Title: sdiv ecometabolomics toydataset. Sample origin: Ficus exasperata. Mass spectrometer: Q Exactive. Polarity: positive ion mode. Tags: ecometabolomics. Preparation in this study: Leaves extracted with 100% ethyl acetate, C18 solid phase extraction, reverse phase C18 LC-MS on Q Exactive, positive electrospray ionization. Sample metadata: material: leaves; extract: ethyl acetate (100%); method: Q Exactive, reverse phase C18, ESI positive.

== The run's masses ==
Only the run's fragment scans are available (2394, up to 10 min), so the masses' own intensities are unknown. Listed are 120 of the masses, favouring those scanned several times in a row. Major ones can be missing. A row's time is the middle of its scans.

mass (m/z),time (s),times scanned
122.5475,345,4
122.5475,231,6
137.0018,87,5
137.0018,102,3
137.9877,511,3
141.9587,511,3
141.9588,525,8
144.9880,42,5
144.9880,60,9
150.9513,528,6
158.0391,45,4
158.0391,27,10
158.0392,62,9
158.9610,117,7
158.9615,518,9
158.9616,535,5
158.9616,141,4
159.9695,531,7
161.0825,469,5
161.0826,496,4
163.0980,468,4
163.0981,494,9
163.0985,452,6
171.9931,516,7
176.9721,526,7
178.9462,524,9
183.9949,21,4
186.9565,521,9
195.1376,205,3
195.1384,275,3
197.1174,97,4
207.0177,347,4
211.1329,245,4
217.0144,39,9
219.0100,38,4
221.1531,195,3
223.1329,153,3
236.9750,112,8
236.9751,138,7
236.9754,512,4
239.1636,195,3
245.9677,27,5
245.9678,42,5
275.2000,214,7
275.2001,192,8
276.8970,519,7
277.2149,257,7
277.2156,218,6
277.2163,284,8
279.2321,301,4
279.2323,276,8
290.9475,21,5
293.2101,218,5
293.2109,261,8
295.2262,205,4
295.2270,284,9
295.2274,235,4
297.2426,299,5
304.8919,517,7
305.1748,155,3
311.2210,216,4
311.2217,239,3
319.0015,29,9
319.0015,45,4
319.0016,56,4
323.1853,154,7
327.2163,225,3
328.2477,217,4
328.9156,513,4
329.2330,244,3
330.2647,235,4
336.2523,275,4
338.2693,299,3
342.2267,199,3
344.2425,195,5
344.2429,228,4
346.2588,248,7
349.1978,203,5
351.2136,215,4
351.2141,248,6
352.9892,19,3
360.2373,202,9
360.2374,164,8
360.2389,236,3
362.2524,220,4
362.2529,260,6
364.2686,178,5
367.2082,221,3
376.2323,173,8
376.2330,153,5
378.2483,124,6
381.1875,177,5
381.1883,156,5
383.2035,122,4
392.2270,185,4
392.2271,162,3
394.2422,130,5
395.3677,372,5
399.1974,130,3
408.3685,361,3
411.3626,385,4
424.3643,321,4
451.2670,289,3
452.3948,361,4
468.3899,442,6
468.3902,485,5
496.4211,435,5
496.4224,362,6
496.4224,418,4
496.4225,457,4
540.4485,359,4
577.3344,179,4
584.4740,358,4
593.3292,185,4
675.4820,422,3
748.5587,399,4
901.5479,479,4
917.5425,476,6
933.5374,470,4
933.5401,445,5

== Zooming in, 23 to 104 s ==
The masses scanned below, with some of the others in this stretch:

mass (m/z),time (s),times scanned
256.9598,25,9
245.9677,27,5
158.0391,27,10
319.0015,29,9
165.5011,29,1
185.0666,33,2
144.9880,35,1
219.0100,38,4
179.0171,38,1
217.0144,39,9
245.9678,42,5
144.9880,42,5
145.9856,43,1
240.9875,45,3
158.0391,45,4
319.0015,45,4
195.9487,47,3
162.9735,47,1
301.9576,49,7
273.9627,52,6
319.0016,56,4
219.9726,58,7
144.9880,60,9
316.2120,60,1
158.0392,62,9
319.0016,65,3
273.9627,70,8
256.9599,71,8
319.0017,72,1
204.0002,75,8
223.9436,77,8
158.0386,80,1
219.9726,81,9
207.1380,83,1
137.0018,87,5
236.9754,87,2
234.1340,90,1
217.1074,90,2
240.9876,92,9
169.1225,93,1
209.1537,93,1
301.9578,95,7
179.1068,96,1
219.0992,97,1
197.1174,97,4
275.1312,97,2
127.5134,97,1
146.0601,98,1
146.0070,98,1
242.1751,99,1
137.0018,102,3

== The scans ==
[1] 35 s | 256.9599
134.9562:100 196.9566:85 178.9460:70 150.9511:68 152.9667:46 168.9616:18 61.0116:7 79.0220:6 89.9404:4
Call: Likely inorganic or metal-containing ion.

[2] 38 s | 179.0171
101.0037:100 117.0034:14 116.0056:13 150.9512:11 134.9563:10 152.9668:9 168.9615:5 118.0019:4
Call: Best ion formula, uncertain: C4H12NaO2S2+.
Fragment ions:
- m/z 134.9563 CH4NaO2S2+ (C3H8 lost)
- m/z 101.0037 C2H6NaOS+ (C2H6OS lost)

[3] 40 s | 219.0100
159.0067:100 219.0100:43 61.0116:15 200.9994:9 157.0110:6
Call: Candidate ion formulas, none certain: C11H7O3S+, score 0.58; C6H8ClN4OS+, score 0.33. The first would be C11H6O3S as [M+H]+. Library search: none.

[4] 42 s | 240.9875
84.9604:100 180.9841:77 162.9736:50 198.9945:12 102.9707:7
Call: Likely inorganic or metal-containing ion.

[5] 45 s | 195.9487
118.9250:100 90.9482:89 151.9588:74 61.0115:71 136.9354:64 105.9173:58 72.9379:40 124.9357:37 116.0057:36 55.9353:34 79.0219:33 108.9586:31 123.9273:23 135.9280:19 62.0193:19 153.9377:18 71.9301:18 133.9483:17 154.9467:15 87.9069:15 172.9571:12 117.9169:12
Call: Likely inorganic or metal-containing ion.

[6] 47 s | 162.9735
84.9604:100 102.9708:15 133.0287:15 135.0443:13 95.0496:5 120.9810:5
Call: Likely calcium adduct ion: CaC3H7O3S+.

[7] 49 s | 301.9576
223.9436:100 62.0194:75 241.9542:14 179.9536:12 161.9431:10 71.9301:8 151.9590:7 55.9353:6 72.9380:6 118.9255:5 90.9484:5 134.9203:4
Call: Likely inorganic or metal-containing ion.

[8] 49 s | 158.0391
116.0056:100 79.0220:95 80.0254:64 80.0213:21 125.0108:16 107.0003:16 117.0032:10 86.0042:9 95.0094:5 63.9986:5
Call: The ion is C4H13O2S2+. The selected precursor is its M+1 isotope peak.

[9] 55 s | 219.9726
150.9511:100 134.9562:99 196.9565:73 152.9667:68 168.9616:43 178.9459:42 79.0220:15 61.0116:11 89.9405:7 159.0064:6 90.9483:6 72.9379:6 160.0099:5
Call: Likely inorganic or metal-containing ion.

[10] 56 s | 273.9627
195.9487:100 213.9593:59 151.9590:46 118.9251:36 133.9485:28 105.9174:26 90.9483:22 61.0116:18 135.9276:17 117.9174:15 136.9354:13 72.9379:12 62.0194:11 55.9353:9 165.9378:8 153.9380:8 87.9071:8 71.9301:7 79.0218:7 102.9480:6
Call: Likely inorganic or metal-containing ion.

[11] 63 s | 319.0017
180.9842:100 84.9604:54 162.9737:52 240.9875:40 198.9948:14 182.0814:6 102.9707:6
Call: Likely inorganic or metal-containing ion.

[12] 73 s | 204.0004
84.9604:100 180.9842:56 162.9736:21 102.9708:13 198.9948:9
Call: Likely inorganic or metal-containing ion.

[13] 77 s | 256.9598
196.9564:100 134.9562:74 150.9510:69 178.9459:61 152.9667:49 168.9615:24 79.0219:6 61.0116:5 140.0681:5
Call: Likely inorganic or metal-containing ion.

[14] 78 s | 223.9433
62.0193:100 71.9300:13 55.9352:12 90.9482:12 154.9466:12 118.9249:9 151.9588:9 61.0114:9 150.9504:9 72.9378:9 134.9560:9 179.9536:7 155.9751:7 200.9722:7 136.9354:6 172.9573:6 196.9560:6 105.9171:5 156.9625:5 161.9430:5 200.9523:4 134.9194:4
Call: Likely inorganic or metal-containing ion.

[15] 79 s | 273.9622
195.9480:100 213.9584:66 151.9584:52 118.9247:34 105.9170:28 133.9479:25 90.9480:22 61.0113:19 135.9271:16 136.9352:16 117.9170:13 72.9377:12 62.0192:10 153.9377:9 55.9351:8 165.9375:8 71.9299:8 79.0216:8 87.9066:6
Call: Likely inorganic or metal-containing ion.

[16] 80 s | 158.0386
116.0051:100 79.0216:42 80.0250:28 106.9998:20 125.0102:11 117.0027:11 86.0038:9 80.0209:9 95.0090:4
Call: The ion is C4H13O2S2+. The selected precursor is its M+1 isotope peak.

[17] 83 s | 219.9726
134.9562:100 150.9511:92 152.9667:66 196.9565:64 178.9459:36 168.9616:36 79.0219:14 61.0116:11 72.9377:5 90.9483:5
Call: Likely inorganic or metal-containing ion.

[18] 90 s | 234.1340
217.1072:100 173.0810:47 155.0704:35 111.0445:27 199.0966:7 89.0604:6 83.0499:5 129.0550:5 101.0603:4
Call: The ion is C10H20NO5+. A better scan would help confirm this.
Fragment ions:
- m/z 217.1072 C10H17O5+ (NH3 lost)
- m/z 199.0966 C10H15O4+ (H2O + NH3 lost)
- m/z 173.0810 C8H13O4+ (C2H7NO lost)
- m/z 155.0704 C8H11O3+
- m/z 129.0550 C6H9O3+ (C4H11NO2 lost)
- m/z 111.0445 C6H7O2+
- m/z 101.0603 C5H9O2+ (C5H11NO3 lost)
- m/z 89.0604 C4H9O2+ (C6H11NO3 lost)
- m/z 83.0499 C5H7O+ (C5H13NO4 lost)

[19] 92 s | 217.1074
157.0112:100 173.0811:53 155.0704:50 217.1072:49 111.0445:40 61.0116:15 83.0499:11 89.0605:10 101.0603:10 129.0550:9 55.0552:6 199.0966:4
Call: Best ion formula, uncertain: C10H17O5+. A better scan would help confirm this.
Fragment ions:
- m/z 217.1072 C10H17O5+ (precursor)
- m/z 199.0966 C10H15O4+ (H2O lost)
- m/z 173.0811 C8H13O4+ (C2H4O lost)
- m/z 155.0704 C8H11O3+ (C2H6O2 lost)
- m/z 129.0550 C6H9O3+ (C4H8O2 lost)
- m/z 111.0445 C6H7O2+ (C4H10O3 lost)
- m/z 101.0603 C5H9O2+ (C5H8O3 lost)
- m/z 89.0605 C4H9O2+ (C6H8O3 lost)
- m/z 83.0499 C5H7O+ (C5H10O4 lost)
- m/z 55.0552 C4H7+ (C6H10O5 lost)

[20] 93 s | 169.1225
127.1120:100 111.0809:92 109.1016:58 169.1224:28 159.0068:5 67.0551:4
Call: Likely formula C10H16O2 ([M+H]+, ion C10H17O2+).
Ranked candidates for C10H16O2 [M+H]+:
- 2-methyl-2-(2-oxopropyl)cyclohexan-1-one, CC(=O)CC1(C)CCCCC1=O, p=0.05
- 4,5-dimethyloct-4-ene-2,7-dione, CC(=O)CC(C)=C(C)CC(C)=O, p=0.04
- 1-(2,5-dimethyl-3,4-dihydropyran-2-yl)propan-2-one, CC(=O)CC1(C)CCC(C)=CO1, p=0.04
- 4-methylnon-3-ene-2,8-dione, CC(=O)C=C(C)CCCC(C)=O, p=0.03
- something else, p=0.84
Fragment ions:
- m/z 169.1224 C10H17O2+ (precursor)
- m/z 127.1120 C8H15O+ (C2H2O lost)
- m/z 111.0809 C7H11O+ (C3H6O lost)
- m/z 109.1016 C8H13+ (C2H4O2 lost)
- m/z 67.0551 C5H7+ (C5H10O2 lost)

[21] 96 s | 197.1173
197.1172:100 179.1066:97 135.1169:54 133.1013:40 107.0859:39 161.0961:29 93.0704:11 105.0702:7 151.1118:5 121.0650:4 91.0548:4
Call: Putatively Loliolide (C11H16O3, [M+H]+): O=C1C=C2C(C)(C)CC(O)CC2(C)O1.
Fragment ions:
- m/z 197.1172 C11H17O3+ (precursor)
- m/z 179.1066 C11H15O2+ (H2O lost)
- m/z 161.0961 C11H13O+ (2 H2O lost)
- m/z 151.1118 C10H15O+ (CH2O2 lost)
- m/z 135.1169 C10H15+ (CH2O3 lost)
- m/z 133.1013 C10H13+ (CH2O2 + H2O lost)
- m/z 121.0650 C8H9O+ (C3H8O2 lost)
- m/z 107.0859 C8H11+ (C3H6O3 lost)
- m/z 105.0702 C8H9+ (C3H8O3 lost)
- m/z 93.0704 C7H9+ (C4H8O3 lost)
- m/z 91.0548 C7H7+ (C4H10O3 lost)

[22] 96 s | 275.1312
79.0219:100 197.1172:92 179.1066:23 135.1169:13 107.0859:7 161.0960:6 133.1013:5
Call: Candidate ion formulas, none certain: C13H23O4S+, score 0.59. The first would be C13H22O4S as [M+H]+. If C13H23O4S+: fragment formulas: 197.1172 C11H17O3+, 179.1066 C11H15O2+, 161.0960 C11H13O+, 135.1169 C10H15+, 133.1013 C10H13+, 107.0859 C8H11+, 79.0219 C2H7OS+. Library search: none.

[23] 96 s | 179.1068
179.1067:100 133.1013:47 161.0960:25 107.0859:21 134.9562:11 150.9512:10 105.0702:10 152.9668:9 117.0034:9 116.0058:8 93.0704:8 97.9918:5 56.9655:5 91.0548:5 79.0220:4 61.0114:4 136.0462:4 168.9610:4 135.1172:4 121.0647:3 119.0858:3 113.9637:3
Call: Elutes with scan 21, and the two masses fit one molecule, C11H16O3, as [M+H]+ there and [M+H-H2O]+ here. The ion is then C11H15O2+.
Ranked candidates:
- Loliolide, CC1(C)CC(O)CC2(C)OC(=O)C=C12 as [M+H-H2O]+, p=0.26
- Actinidiolide, CC1(C)CC=CC2(C)OC(=O)C=C12 as [M+H]+, p=0.14
- 4a,7-dimethyl-6,8a-dihydro-5H-chromen-2-one, CC1=CC2OC(=O)C=CC2(C)CC1 as [M+H]+, p=0.06
- 5,7,7-trimethyl-6,7a-dihydro-1-benzofuran-2-one, CC1=CC2=CC(=O)OC2C(C)(C)C1 as [M+H]+, p=0.03
- something else, p=0.51
Fragment ions:
- m/z 179.1067 C11H15O2+ (precursor)
- m/z 161.0960 C11H13O+ (H2O lost)
- m/z 135.1172 C10H15+ (CO2 lost)
- m/z 133.1013 C10H13+ (CH2O2 lost)
- m/z 121.0647 C8H9O+ (C3H6O lost)
- m/z 119.0858 C9H11+ (C2H4O2 lost)
- m/z 107.0859 C8H11+ (C3H4O2 lost)
- m/z 105.0702 C8H9+ (C3H6O2 lost)
- m/z 93.0704 C7H9+ (C4H6O2 lost)
- m/z 91.0548 C7H7+ (C4H8O2 lost)

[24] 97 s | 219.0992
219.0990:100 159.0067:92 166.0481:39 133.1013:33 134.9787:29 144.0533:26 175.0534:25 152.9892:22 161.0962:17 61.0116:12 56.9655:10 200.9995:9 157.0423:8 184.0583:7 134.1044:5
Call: Comes out with scan 21, and the two masses fit one molecule, C11H16O3, as [M+H]+ there and [M+Na]+ here. So this ion is probably C11H16NaO3+.

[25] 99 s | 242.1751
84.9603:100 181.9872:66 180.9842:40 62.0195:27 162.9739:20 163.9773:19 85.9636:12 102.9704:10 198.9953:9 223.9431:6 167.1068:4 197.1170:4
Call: Likely inorganic or metal-containing ion.

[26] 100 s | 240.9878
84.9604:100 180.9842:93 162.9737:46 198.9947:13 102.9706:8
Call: Likely inorganic or metal-containing ion.

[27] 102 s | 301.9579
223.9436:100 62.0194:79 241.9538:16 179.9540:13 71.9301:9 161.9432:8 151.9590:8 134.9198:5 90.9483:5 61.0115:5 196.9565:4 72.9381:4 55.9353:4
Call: Likely inorganic or metal-containing ion.

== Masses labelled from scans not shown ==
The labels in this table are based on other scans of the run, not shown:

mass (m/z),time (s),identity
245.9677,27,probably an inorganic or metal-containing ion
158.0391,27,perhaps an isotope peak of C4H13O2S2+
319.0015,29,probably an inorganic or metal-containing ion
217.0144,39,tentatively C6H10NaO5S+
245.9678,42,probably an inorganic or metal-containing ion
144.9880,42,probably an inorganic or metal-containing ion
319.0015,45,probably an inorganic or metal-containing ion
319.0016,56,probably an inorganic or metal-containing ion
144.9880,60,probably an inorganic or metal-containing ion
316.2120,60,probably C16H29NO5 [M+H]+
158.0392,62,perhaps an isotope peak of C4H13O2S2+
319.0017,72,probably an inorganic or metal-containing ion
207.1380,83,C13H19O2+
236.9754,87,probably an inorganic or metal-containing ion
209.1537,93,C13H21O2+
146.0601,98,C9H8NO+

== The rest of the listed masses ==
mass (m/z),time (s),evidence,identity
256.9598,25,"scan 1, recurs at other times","probably an inorganic or metal-containing ion (perhaps background, or a peak's tail)"
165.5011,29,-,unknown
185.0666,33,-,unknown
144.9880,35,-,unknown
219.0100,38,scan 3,unknown
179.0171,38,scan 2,tentatively C4H12NaO2S2+
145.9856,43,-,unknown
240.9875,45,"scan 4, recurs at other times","probably an inorganic or metal-containing ion (perhaps background, or a peak's tail)"
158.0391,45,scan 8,perhaps an isotope peak of C4H13O2S2+
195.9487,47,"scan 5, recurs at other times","probably an inorganic or metal-containing ion (perhaps background, or a peak's tail)"
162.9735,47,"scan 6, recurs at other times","probably a calcium adduct ion (perhaps background, or a peak's tail)"
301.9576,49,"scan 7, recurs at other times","probably an inorganic or metal-containing ion (perhaps background, or a peak's tail)"
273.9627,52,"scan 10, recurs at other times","probably an inorganic or metal-containing ion (perhaps background, or a peak's tail)"
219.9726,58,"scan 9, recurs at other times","probably an inorganic or metal-containing ion (perhaps background, or a peak's tail)"
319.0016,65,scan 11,probably an inorganic or metal-containing ion
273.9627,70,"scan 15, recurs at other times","probably an inorganic or metal-containing ion (perhaps background, or a peak's tail)"
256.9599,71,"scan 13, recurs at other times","probably an inorganic or metal-containing ion (perhaps background, or a peak's tail)"
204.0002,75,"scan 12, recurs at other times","probably an inorganic or metal-containing ion (perhaps background, or a peak's tail)"
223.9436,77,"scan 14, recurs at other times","probably an inorganic or metal-containing ion (perhaps background, or a peak's tail)"
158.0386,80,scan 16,perhaps an isotope peak of C4H13O2S2+
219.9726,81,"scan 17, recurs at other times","probably an inorganic or metal-containing ion (perhaps background, or a peak's tail)"
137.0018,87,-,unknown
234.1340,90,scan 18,probably C10H20NO5+
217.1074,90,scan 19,tentatively C10H17O5+
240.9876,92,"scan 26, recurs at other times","probably an inorganic or metal-containing ion (perhaps background, or a peak's tail)"
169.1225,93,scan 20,probably C10H16O2 [M+H]+
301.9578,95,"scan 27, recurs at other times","probably an inorganic or metal-containing ion (perhaps background, or a peak's tail)"
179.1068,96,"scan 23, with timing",probably [M+H-H2O]+ of the molecule that gives 197.1174 (putatively Loliolide)
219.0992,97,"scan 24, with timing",probably [M+Na]+ of the molecule that gives 197.1174 (putatively Loliolide)
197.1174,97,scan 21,"putatively Loliolide, C11H16O3 [M+H]+"
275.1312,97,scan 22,unknown
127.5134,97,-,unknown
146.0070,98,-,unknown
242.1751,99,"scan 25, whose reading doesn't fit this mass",unknown
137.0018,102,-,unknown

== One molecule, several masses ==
- At 97 s, 3 masses probably come from one molecule, putatively Loliolide (C11H16O3): 197.1174 [M+H]+, 219.0992 [M+Na]+ and 179.1068 [M+H-H2O]+.